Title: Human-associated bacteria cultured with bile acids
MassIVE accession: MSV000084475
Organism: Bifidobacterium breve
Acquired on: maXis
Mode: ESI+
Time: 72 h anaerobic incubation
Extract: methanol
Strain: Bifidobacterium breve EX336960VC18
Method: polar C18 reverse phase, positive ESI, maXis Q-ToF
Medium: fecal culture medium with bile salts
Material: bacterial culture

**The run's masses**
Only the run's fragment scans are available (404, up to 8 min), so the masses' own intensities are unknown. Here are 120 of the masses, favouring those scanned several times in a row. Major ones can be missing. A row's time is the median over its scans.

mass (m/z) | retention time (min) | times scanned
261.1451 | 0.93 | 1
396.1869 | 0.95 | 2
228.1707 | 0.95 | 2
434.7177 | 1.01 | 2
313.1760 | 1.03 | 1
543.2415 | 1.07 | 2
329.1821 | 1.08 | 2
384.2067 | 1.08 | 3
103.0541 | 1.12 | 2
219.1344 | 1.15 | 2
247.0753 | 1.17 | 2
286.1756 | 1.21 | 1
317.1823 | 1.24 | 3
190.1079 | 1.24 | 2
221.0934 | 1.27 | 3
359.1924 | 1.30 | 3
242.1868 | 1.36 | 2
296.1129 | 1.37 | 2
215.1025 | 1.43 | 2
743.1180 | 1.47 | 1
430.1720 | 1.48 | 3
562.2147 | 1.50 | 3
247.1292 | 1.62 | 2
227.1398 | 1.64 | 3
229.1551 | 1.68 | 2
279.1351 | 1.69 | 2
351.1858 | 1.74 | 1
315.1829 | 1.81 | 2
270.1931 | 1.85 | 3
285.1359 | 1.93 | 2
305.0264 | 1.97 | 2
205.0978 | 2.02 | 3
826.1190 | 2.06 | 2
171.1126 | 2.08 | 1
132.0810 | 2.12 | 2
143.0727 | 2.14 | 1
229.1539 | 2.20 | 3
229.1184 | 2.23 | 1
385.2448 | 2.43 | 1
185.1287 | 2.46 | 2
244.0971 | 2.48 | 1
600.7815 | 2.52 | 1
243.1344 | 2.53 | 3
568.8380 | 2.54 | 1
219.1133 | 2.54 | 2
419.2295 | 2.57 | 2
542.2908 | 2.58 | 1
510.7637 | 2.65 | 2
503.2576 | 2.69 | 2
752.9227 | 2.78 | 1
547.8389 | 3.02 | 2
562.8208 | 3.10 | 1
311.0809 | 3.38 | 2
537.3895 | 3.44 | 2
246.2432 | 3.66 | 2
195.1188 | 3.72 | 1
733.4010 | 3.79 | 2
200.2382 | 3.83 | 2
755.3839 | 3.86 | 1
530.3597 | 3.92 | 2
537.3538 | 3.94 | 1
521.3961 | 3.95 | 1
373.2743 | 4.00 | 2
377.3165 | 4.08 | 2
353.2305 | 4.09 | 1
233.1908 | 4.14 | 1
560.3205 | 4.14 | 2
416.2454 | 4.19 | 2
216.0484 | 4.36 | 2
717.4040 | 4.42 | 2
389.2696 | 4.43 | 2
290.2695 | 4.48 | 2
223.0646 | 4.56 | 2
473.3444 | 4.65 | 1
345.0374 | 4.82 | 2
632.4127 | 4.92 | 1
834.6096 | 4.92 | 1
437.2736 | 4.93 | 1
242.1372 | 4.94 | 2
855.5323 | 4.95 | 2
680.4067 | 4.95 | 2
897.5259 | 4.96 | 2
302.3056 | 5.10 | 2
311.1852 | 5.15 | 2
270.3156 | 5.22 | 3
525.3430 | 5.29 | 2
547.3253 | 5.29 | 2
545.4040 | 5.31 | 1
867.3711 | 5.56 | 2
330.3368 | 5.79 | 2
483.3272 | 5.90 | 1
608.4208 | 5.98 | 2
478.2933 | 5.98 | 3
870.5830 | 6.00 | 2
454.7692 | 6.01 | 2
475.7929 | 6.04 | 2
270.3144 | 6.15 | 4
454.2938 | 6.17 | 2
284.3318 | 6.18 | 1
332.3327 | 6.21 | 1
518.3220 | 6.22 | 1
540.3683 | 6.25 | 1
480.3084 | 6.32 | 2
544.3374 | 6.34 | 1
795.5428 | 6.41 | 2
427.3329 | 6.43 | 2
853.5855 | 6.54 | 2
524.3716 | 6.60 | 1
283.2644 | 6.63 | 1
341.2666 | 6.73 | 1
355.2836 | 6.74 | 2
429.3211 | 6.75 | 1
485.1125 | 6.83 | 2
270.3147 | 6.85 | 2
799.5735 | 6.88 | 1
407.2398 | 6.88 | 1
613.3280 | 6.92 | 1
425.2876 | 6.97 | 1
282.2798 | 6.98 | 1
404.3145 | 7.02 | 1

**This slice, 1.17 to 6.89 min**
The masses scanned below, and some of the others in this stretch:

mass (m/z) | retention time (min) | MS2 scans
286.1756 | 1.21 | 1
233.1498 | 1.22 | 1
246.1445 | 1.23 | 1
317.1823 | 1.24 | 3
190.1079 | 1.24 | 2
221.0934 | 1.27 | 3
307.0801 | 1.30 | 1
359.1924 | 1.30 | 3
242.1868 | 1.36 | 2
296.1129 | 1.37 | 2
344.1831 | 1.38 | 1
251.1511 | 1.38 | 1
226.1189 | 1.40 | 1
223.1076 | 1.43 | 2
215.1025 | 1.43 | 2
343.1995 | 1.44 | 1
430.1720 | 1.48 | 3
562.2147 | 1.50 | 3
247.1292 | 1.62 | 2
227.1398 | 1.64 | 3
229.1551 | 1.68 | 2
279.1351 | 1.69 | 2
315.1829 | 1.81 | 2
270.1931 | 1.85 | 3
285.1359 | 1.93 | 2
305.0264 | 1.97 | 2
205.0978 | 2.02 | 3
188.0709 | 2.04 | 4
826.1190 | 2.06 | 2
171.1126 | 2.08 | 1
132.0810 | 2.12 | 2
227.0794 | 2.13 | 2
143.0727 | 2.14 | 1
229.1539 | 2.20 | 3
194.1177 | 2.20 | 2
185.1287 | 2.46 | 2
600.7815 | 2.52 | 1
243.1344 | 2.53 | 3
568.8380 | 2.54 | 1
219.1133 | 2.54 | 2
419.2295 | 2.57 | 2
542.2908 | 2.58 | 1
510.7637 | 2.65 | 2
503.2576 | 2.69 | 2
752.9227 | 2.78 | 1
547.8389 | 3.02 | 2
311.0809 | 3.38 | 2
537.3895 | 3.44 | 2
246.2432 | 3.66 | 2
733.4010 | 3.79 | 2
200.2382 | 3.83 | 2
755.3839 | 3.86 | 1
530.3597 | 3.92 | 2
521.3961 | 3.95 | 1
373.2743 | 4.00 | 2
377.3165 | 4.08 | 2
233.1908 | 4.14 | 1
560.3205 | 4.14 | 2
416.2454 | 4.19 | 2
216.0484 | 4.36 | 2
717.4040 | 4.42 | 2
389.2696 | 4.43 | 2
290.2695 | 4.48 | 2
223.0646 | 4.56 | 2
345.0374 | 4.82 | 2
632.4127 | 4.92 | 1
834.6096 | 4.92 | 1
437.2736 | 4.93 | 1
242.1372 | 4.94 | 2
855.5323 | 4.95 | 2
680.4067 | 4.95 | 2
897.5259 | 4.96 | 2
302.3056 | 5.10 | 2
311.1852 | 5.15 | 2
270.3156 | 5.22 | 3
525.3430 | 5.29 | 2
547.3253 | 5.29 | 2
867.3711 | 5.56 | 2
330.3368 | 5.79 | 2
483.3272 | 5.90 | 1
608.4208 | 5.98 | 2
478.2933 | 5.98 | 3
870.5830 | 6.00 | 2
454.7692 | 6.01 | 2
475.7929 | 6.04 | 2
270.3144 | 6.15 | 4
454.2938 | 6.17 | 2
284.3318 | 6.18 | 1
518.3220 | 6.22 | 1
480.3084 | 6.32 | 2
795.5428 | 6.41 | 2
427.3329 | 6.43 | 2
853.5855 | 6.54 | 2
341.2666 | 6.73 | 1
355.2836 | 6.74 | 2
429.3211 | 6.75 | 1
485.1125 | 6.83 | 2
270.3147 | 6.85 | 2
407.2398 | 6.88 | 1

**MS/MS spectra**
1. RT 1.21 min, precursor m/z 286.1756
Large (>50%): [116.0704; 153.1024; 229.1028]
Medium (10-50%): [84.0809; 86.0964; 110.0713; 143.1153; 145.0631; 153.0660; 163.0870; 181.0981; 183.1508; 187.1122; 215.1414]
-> Ion formula C13H24N3O4+; adduct and structure open. A better scan would help confirm this.

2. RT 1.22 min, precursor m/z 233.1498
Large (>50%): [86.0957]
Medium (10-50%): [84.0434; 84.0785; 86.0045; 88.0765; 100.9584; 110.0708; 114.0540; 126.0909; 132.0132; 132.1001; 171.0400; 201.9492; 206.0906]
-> Ion C10H21N2O4+, likely [M+H]+ of C10H20N2O4; structure open.

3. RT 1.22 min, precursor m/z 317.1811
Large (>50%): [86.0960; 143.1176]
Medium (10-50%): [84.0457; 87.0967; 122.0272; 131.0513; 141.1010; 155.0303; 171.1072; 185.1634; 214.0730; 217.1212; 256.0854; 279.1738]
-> Ion formula probably C13H25N4O5+. A better scan would help confirm this.
Candidates for C13H24N4O5 [M+H]+, with the chance of each: Gly-Leu-Gln, CC(C)CC(NC(=O)CN)C(=O)NC(CCC(N)=O)C(=O)O, p=0.11; Gly-Ile-Gln, CCC(C)C(NC(=O)CN)C(=O)NC(CCC(N)=O)C(=O)O, p=0.08; something else, p=0.81
Peaks: 86.0960: C5H12N+; 143.1176: C7H15N2O+ loss of C6H10N2O4; 217.1212: C12H15N3O+•

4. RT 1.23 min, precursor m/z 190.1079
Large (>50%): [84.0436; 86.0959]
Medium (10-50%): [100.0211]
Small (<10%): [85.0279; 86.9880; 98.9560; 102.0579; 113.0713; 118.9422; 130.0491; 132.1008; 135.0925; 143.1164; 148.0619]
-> Ion formula C8H16NO4+; adduct and structure open. Likely class: Carboxylic acids and derivatives. A better scan would help confirm this.
Peaks: 84.0436: C4H6NO+ loss of C4H10O3; 85.0279: C4H5O2+ loss of C4H11NO2; 86.0959: C5H12N+ loss of C3H4O4; 130.0491: C5H8NO3+ loss of C3H8O

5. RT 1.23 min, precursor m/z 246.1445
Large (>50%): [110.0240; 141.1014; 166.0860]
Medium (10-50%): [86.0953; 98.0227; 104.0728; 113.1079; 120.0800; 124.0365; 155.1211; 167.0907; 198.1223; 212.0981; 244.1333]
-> Ion formula probably C10H20N3O4+. Likely class: Carboxylic acids and derivatives.
Peaks: 98.0227: C4H4NO2+ loss of C6H16N2O2; 110.0240: C5H4NO2+; 113.1079: C6H13N2+ loss of C4H7NO4; 120.0800: C8H10N+; 141.1014: C7H13N2O+ loss of C3H7NO3; 166.0860: C9H12NO2+

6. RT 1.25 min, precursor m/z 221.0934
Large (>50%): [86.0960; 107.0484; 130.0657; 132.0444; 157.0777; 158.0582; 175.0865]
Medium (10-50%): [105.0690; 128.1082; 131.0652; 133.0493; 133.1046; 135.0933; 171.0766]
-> Ion formula C11H13N2O3+; adduct and structure open. A better scan would help confirm this.

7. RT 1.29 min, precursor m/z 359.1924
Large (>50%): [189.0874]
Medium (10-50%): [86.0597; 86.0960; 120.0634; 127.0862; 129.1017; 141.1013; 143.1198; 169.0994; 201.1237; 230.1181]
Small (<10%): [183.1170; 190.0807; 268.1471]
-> Ion formula probably C15H27N4O6+.
Peaks: 86.0597: C4H8NO+; 86.0960: C5H12N+; 127.0862: C6H11N2O+; 129.1017: C6H13N2O+; 141.1013: C7H13N2O+; 189.0874: C7H13N2O4+ loss of C8H14N2O2; 201.1237: C9H17N2O3+ loss of C6H10N2O3; 230.1181: C14H16NO2+

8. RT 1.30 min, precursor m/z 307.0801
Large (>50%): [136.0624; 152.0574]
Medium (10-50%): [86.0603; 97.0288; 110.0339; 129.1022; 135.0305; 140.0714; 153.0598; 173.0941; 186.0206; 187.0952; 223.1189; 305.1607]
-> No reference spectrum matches. No confident formula. Small ions: 140.0714 C7H10NO2+, 110.0339 C4H4N3O+, 97.0288 C5H5O2+, 86.0603 C4H8NO+.

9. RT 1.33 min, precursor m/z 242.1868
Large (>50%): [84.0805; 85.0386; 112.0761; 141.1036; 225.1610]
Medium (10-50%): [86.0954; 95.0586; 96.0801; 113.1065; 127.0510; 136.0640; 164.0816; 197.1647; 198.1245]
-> Ion formula probably C12H24N3O2+. A better scan would help confirm this.
Candidates, with the chance of each: H-Lys-Leu-OH, CC(C)CC(NC(=O)C(N)CCCCN)C(=O)O as [M+H-H2O]+, p=0.28; 3-(4-aminobutyl)-6-(2-methylpropyl)piperazine-2,5-dione, CC(C)CC1NC(=O)C(CCCCN)NC1=O as [M+H]+, p=0.05; something else, p=0.67
Peaks: 84.0805: C5H10N+ loss of C7H14N2O2; 86.0954: C5H12N+ loss of C7H12N2O2; 96.0801: C6H10N+ loss of C6H14N2O2; 112.0761: C6H10NO+ loss of C6H14N2O; 113.1065: C6H13N2+ loss of C6H11NO2; 127.0510: C5H7N2O2+ loss of C7H17N; 197.1647: C11H21N2O+ loss of CH3NO; 198.1245: C9H16N3O2+ loss of C3H8; 225.1610: C12H21N2O2+ loss of NH3

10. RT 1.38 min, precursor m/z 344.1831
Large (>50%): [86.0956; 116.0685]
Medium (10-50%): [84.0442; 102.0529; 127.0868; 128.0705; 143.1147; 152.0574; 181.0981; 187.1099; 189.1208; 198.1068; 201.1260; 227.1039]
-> [M+H]+ of C15H25N3O6; a weak lead is Glu-Val-Pro, CC(C)C(NC(=O)C(N)CCC(=O)O)C(=O)N1CCCC1C(=O)O or something close to it. Likely class: Carboxylic acids and derivatives. A better scan would help confirm this.
Peaks: 84.0442: C4H6NO+; 86.0956: C5H12N+; 127.0868: C6H11N2O+; 128.0705: C6H10NO2+; 152.0574: C7H8N2O2+•; 181.0981: C9H13N2O2+ loss of C6H13NO4; 187.1099: C11H13N3+•; 201.1260: C12H15N3+•; 227.1039: C10H15N2O4+ loss of C5H11NO2

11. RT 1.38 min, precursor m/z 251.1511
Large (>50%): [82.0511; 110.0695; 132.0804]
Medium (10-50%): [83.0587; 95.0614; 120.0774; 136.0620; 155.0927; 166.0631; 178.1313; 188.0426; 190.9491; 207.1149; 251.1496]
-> Ion formula probably C12H19N4O2+. A better scan would help confirm this. Much of the strong signal is not assigned to this ion.

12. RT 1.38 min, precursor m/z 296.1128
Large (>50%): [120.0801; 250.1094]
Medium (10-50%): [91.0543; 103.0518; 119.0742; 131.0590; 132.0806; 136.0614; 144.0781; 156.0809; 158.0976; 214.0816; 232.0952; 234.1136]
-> Ion C14H18NO6+, likely [M+H]+ of C14H17NO6; structure open.
Candidates for C14H17NO6 [M+H]+, with the chance of each: 2-[[(1R)-1-carboxy-2-phenylethyl]amino]pentanedioic acid, O=C(O)CCC(NC(Cc1ccccc1)C(=O)O)C(=O)O, p=0.14; CC(OC(=O)CO)C(=O)NC(Cc1ccccc1)C(=O)O (in silico), p=0.03; something else, p=0.83
Peaks: 91.0543: C7H7+; 120.0801: C8H10N+ loss of C6H8O6; 132.0806: C9H10N+ loss of C5H8O6; 136.0614: C4H10NO4+ loss of C10H8O2; 156.0809: C11H10N+ loss of C3H8O6; 234.1136: C13H16NO3+ loss of CH2O3

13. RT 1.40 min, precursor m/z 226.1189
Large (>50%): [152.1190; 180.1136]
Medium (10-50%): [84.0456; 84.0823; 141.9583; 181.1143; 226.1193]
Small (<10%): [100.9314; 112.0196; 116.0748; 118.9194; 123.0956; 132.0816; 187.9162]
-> Ion formula probably C10H16N3O3+. Likely class: Carboxylic acids and derivatives.
Peaks: 132.0816: C9H10N+ loss of CH6N2O3; 152.1190: C8H14N3+ loss of C2H2O3; 180.1136: C9H14N3O+ loss of CH2O2; 226.1193: C10H16N3O3+ (precursor)

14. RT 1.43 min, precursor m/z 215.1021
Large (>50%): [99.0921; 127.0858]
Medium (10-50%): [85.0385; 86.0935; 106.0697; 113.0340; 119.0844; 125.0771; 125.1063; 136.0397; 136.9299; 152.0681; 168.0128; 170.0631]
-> Ion C9H15N2O4+, likely [M+H]+ of C9H14N2O4; structure open. Likely class: Carboxylic acids and derivatives. A better scan would help confirm this.
Candidates for C9H14N2O4 [M+H]+, with the chance of each: Cairomycin A, CC(C)C1NC(=O)C(CC(=O)O)NC1=O, p=0.15; something else, p=0.85
Peaks: 99.0921: C5H11N2+ loss of C4H4O4; 113.0340: C4H5N2O2+ loss of C5H10O2; 125.1063: C7H13N2+ loss of C2H2O4; 127.0858: C6H11N2O+ loss of C3H4O3; 136.0397: C7H6NO2+

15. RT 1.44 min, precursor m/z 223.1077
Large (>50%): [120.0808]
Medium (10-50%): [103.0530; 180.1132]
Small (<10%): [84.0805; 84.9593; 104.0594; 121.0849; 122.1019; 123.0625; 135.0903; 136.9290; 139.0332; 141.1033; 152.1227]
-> Ion C11H15N2O3+, likely [M+H]+ of C11H14N2O3; structure open. Likely class: Carboxylic acids and derivatives.
Candidates for C11H14N2O3 [M+H]+, with the chance of each: Glycyl-phenylalanine, NCC(=O)NC(Cc1ccccc1)C(=O)O, p=0.26; something else, p=0.74
Peaks: 84.0805: C5H10N+ loss of C6H5NO3; 120.0808: C8H10N+ loss of C3H5NO3

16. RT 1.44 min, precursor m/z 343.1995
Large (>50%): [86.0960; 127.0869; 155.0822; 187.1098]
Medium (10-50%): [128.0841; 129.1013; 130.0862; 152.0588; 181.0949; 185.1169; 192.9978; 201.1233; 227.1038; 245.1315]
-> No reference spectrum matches. No confident formula. Small ions: 127.0869 C6H11N2O+, 86.0960 C5H12N+.

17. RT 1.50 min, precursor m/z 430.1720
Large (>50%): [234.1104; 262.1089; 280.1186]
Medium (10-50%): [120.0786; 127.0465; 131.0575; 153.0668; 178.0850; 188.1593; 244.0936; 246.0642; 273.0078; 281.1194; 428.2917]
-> Ion formula C19H28NO10+; adduct and structure open. A better scan would help confirm this.

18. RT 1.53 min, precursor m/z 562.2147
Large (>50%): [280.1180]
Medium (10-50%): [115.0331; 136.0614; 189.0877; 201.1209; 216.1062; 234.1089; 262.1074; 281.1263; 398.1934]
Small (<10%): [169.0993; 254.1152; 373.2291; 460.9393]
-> Ion formula probably C24H36NO14+. A better scan would help confirm this.
Peaks: 262.1074: C14H16NO4+; 280.1180: C14H18NO5+; 281.1263: C14H19NO5+•; 398.1934: C20H30O8+•

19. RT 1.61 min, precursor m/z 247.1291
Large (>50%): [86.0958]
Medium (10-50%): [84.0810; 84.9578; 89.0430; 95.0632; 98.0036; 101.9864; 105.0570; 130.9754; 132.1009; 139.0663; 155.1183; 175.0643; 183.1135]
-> Ion formula probably C10H19N2O5+.
Candidates for C10H18N2O5 [M+H]+, with the chance of each: Leu-Asp, CC(C)CC(N)C(=O)NC(CC(=O)O)C(=O)O, p=0.08; Ile-Asp, CCC(C)C(N)C(=O)NC(CC(=O)O)C(=O)O, p=0.06; aspartylleucine, CC(C)CC(NC(=O)C(N)CC(=O)O)C(=O)O, p=0.06; Asp-Ile, CCC(C)C(NC(=O)C(N)CC(=O)O)C(=O)O, p=0.05; beta-Aspartylleucine, CC(C)CC(NC(=O)CC(N)C(=O)O)C(=O)O, p=0.04; something else, p=0.71
Peaks: 84.0810: C5H10N+ loss of C5H9NO5; 86.0958: C5H12N+ loss of C5H7NO5; 105.0570: C7H7N+•; 132.1009: C6H14NO2+ loss of C4H5NO3; 155.1183: C8H15N2O+ loss of C2H4O4; 183.1135: C9H15N2O2+ loss of CH2O2 + H2O

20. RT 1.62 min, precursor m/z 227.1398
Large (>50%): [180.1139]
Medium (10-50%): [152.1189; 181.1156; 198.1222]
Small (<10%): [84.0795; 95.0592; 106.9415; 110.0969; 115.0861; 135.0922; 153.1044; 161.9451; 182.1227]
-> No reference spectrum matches. Tentative formulas, best first: C11H19N2O3+ 0.24. Small ions: 110.0969 C7H12N+.

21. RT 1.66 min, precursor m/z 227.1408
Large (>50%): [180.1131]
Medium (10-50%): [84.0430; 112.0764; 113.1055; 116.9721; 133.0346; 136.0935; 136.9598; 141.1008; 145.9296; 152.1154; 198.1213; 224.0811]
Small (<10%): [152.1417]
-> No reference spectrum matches. No confident formula. Small ions: 112.0764 C6H10NO+.

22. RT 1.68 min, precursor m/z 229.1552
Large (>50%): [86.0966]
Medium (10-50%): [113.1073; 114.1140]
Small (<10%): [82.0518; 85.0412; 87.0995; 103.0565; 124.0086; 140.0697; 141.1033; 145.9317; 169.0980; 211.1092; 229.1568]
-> Ion formula probably C11H21N2O3+. Likely class: Carboxylic acids and derivatives.
Peaks: 86.0966: C5H12N+ loss of C6H9NO3; 113.1073: C6H13N2+ loss of C5H8O3; 140.0697: C7H10NO2+ loss of C4H11NO; 169.0980: C8H13N2O2+ loss of C3H8O; 229.1568: C11H21N2O3+ (precursor)

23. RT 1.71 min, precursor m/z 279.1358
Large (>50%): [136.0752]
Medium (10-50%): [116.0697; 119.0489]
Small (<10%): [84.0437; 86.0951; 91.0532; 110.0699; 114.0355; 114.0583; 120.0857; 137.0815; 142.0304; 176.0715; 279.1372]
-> [M+H]+ of C14H18N2O4; a weak lead is tyrosyl-proline, NC(Cc1ccc(O)cc1)C(=O)N1CCCC1C(=O)O or something close to it. Likely class: Carboxylic acids and derivatives. A better scan would help confirm this.
Candidates for C14H18N2O4 [M+H]+, with the chance of each: tyrosyl-proline, NC(Cc1ccc(O)cc1)C(=O)N1CCCC1C(=O)O, p=0.16; something else, p=0.84
Peaks: 84.0437: C4H6NO+ loss of C10H13NO3; 116.0697: C5H10NO2+ loss of C9H9NO2; 119.0489: C8H7O+ loss of C6H12N2O3; 136.0752: C8H10NO+ loss of C6H9NO3; 176.0715: C10H10NO2+ loss of C4H9NO2

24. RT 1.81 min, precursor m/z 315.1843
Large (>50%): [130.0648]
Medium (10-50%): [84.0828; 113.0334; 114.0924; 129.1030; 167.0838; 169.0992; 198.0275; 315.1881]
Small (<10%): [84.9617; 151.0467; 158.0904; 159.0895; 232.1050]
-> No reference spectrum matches. No confident formula. Small ions: 130.0648 C9H8N+, 129.1030 C6H13N2O+.

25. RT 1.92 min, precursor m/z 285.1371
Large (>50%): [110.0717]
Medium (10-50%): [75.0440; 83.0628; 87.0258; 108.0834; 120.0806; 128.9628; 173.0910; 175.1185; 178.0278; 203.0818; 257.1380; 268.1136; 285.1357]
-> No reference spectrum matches. No confident formula. Small ions: 120.0806 C8H10N+, 75.0440 C3H7O2+.

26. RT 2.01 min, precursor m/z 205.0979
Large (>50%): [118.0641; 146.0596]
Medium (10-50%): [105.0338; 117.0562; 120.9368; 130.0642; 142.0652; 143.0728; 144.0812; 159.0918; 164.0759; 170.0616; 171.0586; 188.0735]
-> Ion C11H13N2O2+, likely [M+H]+ of C11H12N2O2; structure open.
Candidates for C11H12N2O2 [M+H]+, with the chance of each: Tryptophan, NC(Cc1c[nH]c2ccccc12)C(=O)O, p=0.36; 2-amino-2-(1-methylindol-3-yl)acetic acid, Cn1cc(C(N)C(=O)O)c2ccccc21, p=0.05; something else, p=0.59
Peaks: 105.0338: C7H5O+ loss of C4H8N2O; 118.0641: C8H8N+ loss of C3H5NO2; 130.0642: C9H8N+ loss of C2H5NO2; 142.0652: C10H8N+ loss of CH5NO2; 143.0728: C10H9N+•; 144.0812: C10H10N+ loss of CH3NO2; 146.0596: C9H8NO+ loss of C2H5NO; 159.0918: C10H11N2+ loss of CH2O2

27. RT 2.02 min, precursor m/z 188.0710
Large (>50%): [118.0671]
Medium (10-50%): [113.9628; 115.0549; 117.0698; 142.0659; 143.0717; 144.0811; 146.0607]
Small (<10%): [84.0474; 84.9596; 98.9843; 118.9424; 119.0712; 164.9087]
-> Comes out with scan 26, and the two masses fit one molecule, C11H12N2O2, as [M+H]+ there and [M+H-NH3]+ here. So this ion is probably C11H10NO2+.

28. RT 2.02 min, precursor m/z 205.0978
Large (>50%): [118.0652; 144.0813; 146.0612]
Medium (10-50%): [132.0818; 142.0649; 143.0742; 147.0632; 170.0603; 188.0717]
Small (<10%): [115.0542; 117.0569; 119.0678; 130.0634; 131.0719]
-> Ion formula C11H13N2O2+; adduct and structure open. Likely class: Indoles and derivatives. A better scan would help confirm this.
Peaks: 115.0542: C9H7+ loss of C2H6N2O2; 118.0652: C8H8N+ loss of C3H5NO2; 142.0649: C10H8N+ loss of CH5NO2; 144.0813: C10H10N+ loss of CH3NO2; 170.0603: C11H8NO+ loss of H2O + NH3; 188.0717: C11H10NO2+ loss of NH3

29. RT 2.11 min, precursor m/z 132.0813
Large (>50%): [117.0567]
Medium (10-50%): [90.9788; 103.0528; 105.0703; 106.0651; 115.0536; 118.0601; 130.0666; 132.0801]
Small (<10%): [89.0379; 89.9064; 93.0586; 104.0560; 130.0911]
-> Ion formula C9H10N+; adduct and structure open. A better scan would help confirm this.
Peaks: 89.0379: C7H5+ loss of C2H5N; 105.0703: C8H9+ loss of HCN; 106.0651: C7H8N+ loss of C2H2; 115.0536: C9H7+ loss of NH3; 117.0567: C8H7N+•; 132.0801: C9H10N+ (precursor)

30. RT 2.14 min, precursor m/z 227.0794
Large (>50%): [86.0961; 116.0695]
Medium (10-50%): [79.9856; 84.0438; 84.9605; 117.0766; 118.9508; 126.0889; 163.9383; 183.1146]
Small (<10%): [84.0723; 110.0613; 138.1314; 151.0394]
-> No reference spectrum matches. No confident formula. Small ions: 86.0961 C5H12N+, 84.0438 C4H6NO+.

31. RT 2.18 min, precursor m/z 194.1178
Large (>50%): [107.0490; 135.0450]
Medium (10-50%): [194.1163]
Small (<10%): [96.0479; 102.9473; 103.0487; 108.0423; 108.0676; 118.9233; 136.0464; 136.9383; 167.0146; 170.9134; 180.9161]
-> Ion formula C11H16NO2+; adduct and structure open. A better scan would help confirm this.
Peaks: 107.0490: C7H7O+ loss of C4H9NO; 135.0450: C8H7O2+ loss of C3H9N; 194.1163: C11H16NO2+ (precursor)

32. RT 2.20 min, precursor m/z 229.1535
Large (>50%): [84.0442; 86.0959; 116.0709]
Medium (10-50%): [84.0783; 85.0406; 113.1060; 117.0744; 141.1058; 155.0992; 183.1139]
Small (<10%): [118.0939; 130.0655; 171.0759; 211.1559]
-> Ion C11H21N2O3+, likely [M+H]+ of C11H20N2O3; structure open. Likely class: Carboxylic acids and derivatives. A better scan would help confirm this.
Peaks: 84.0442: C4H6NO+ loss of C7H15NO2; 85.0406: C3H5N2O+ loss of C8H16O2; 86.0959: C5H12N+ loss of C6H9NO3; 116.0709: C5H10NO2+ loss of C6H11NO; 130.0655: C9H8N+; 171.0759: C7H11N2O3+ loss of C4H10; 183.1139: C9H15N2O2+ loss of C2H6O

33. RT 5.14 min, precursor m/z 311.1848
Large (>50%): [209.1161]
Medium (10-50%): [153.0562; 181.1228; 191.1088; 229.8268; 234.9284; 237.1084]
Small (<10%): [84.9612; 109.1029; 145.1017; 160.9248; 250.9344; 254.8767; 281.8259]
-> Ion formula C17H27O5+; adduct and structure open. A better scan would help confirm this. Much of the strong signal is not assigned to this ion.

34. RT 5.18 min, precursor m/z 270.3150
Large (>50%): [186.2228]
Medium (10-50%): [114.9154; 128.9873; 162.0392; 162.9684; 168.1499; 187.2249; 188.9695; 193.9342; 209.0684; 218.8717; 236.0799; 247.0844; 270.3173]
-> Ion formula probably C18H40N+. Much of the strong signal is not assigned to this ion.

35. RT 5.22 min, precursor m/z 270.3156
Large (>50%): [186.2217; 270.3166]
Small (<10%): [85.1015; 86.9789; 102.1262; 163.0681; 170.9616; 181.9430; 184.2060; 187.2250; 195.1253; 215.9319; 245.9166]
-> Ion formula C18H40N+; adduct and structure open. Likely class: Organonitrogen compounds. A better scan would help confirm this.
Peaks: 85.1015: C6H13+ loss of C12H27N; 184.2060: C12H26N+ loss of C6H14; 186.2217: C12H28N+ loss of C6H12; 270.3166: C18H40N+ (precursor)

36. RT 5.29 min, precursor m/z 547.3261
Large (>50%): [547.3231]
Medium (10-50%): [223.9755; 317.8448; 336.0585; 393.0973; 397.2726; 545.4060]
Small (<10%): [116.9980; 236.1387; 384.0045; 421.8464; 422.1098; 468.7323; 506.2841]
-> Ion formula C29H48NaO8+; adduct and structure open. This ion alone may not settle the call.

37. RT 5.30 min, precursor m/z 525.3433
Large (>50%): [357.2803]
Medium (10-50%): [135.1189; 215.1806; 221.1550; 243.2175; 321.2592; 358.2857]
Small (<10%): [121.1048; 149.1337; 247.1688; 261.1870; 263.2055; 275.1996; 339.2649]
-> Ion C29H49O8+, likely [M+H]+ of C29H48O8; structure open. Likely class: Steroids and steroid derivatives.
Candidates for C29H48O8 [M+H]+, with the chance of each: CC(CCC(=O)O)C1CCC2C3CCC4CC(OC5OCC(O)C(O)C5O)CCC4(C)C3CC(O)C12C (in silico), p=0.11; something else, p=0.89
Peaks: 215.1806: C16H23+; 247.1688: C16H23O2+; 275.1996: C18H27O2+; 357.2803: C24H37O2+ loss of C5H12O6

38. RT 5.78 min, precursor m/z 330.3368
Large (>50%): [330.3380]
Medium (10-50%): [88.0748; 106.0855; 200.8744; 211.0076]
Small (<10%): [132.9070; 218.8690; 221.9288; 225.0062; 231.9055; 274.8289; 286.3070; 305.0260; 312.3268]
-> Ion formula C20H44NO2+; adduct and structure open.

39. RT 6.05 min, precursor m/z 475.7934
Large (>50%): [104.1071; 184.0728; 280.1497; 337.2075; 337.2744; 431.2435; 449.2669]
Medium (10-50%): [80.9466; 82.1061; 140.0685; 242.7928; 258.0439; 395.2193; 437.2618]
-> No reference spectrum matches. No confident formula. Small ions: 104.1071 C5H14NO+.

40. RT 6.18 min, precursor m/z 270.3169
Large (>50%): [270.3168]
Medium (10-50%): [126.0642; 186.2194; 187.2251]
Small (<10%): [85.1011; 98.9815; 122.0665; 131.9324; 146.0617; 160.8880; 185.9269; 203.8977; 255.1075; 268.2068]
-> Ion formula C18H40N+; adduct and structure open. A better scan would help confirm this.

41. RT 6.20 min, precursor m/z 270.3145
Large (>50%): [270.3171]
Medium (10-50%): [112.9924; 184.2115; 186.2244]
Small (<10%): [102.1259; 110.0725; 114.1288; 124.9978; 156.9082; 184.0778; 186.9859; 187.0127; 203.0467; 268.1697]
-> Ion formula C18H40N+; adduct and structure open. A better scan would help confirm this.

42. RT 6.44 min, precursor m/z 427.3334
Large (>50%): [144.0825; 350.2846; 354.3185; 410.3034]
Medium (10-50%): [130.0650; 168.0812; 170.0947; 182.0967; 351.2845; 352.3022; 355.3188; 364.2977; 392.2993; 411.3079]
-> Ion formula probably C27H43N2O2+. A better scan would help confirm this.

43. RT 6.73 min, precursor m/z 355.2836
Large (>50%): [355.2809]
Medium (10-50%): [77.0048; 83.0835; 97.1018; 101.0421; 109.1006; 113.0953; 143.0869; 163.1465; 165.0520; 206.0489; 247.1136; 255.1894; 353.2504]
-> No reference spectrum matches. No confident formula. Small ions: 109.1006 C8H13+, 97.1018 C7H13+.

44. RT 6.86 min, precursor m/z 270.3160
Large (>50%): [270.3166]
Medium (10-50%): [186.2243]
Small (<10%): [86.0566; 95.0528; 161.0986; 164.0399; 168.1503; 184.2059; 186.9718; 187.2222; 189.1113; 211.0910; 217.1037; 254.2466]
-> Ion formula probably C18H40N+.

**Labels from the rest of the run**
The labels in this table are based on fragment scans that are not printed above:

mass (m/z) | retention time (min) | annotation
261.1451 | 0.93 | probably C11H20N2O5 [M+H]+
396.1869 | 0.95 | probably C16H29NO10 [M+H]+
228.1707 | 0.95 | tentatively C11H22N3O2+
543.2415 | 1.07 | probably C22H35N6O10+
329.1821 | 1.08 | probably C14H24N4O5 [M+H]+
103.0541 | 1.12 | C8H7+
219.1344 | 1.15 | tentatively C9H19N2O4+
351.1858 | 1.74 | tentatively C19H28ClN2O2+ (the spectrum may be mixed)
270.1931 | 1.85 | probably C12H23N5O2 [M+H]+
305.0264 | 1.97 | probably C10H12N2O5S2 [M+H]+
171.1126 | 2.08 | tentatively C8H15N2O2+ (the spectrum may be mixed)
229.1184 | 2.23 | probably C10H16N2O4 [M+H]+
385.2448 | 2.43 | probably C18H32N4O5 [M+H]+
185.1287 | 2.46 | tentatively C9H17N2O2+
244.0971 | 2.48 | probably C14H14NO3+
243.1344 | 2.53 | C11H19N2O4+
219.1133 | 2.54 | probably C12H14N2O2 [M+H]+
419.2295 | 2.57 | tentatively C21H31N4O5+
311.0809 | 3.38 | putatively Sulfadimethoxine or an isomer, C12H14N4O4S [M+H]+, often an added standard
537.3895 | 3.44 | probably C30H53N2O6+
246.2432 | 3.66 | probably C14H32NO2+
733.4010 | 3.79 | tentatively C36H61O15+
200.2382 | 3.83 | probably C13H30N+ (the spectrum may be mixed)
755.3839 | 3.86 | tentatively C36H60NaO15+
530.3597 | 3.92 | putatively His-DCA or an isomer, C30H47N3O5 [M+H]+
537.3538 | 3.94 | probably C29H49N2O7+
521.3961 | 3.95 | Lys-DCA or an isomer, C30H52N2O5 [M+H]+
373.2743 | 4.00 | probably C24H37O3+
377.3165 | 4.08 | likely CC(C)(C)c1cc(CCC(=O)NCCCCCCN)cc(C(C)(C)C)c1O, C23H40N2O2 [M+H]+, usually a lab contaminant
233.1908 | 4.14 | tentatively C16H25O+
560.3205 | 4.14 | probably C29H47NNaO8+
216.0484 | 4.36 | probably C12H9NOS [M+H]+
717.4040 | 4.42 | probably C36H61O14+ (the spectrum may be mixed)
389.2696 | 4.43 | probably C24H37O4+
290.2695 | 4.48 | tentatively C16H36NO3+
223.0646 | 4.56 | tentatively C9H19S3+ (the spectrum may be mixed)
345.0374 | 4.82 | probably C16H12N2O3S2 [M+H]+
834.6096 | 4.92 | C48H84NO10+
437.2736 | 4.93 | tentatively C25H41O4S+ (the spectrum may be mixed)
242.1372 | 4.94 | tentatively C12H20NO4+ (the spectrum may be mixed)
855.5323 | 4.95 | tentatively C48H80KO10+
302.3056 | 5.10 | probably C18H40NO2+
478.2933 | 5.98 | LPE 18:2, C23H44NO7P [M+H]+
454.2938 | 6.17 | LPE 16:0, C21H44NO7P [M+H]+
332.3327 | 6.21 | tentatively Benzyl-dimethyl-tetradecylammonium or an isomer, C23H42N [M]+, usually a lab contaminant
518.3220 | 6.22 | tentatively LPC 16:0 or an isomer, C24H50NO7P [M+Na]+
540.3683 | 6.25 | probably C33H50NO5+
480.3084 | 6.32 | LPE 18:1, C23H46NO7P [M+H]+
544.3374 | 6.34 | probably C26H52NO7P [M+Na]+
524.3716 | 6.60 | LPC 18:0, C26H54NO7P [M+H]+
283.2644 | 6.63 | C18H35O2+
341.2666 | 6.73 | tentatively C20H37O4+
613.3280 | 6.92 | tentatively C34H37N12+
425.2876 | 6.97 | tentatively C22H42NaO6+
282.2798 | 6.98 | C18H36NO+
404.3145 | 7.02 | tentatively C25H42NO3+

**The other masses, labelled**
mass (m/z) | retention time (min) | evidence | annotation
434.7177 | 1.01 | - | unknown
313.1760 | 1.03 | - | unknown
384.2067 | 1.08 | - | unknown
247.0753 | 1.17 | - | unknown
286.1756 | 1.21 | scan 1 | probably C13H24N3O4+
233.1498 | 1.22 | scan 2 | probably C10H20N2O4 [M+H]+
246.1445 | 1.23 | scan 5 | tentatively C10H20N3O4+
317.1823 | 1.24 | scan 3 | tentatively C13H25N4O5+
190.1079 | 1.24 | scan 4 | probably C8H16NO4+
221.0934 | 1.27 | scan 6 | probably C11H13N2O3+
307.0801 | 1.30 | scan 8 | unknown
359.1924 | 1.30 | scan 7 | tentatively C15H27N4O6+
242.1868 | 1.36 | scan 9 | tentatively C12H24N3O2+
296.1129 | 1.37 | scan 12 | probably C14H17NO6 [M+H]+
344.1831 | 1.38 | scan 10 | tentatively Glu-Val-Pro or an isomer, C15H25N3O6 [M+H]+
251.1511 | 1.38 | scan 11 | tentatively C12H19N4O2+ (the spectrum may be mixed)
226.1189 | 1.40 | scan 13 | tentatively C10H16N3O3+
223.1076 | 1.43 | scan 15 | probably C11H14N2O3 [M+H]+
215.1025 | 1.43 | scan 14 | probably C9H14N2O4 [M+H]+
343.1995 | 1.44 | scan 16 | unknown
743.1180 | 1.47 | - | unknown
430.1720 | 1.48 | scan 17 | probably C19H28NO10+
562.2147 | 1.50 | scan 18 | tentatively C24H36NO14+
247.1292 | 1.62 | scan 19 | tentatively C10H19N2O5+
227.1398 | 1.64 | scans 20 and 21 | unknown
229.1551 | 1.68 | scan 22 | tentatively C11H21N2O3+
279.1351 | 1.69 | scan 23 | tentatively tyrosyl-proline or an isomer, C14H18N2O4 [M+H]+
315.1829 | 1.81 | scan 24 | unknown
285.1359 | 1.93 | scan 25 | unknown
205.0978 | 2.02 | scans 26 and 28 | probably C11H12N2O2 [M+H]+
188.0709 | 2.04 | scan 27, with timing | probably [M+H-NH3]+ of the molecule that gives 205.0978 (C11H12N2O2)
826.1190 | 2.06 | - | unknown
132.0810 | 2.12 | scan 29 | probably C9H10N+
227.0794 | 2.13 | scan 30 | unknown
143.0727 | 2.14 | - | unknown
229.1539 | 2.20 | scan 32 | probably C11H20N2O3 [M+H]+
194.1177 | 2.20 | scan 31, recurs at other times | probably C11H16NO2+ (perhaps background, or a peak's tail)
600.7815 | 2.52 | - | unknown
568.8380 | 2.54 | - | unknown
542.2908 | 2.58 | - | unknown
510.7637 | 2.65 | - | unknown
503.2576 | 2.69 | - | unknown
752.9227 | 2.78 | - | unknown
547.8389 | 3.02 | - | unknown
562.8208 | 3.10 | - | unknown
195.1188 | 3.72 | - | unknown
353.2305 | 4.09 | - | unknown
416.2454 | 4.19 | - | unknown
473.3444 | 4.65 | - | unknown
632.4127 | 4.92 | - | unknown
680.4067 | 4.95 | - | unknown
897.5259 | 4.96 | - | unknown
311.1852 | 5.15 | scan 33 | probably C17H27O5+ (the spectrum may be mixed)
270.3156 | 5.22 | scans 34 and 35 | tentatively C18H40N+ (the spectrum may be mixed)
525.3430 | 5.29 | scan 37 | probably C29H48O8 [M+H]+
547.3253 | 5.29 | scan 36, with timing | probably [M+Na]+ of the molecule that gives 525.3430 (C29H48O8)
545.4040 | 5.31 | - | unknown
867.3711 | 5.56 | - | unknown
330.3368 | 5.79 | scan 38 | probably C20H44NO2+
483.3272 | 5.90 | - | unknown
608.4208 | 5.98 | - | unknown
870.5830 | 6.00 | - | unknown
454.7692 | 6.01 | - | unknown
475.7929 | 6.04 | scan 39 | unknown
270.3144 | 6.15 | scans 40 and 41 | probably C18H40N+
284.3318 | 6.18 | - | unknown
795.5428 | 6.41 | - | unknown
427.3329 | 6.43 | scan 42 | tentatively C27H43N2O2+
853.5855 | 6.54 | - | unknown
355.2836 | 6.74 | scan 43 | unknown
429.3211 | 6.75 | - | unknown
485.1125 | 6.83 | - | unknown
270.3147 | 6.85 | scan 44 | tentatively C18H40N+
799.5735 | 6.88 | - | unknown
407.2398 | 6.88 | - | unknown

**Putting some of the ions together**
- At 2.02 min, 2 masses probably come from one molecule, C11H12N2O2: 205.0978 [M+H]+ and 188.0709 [M+H-NH3]+.
- At 5.29 min, 2 masses probably come from one molecule, C29H48O8: 525.3430 [M+H]+ and 547.3253 [M+Na]+.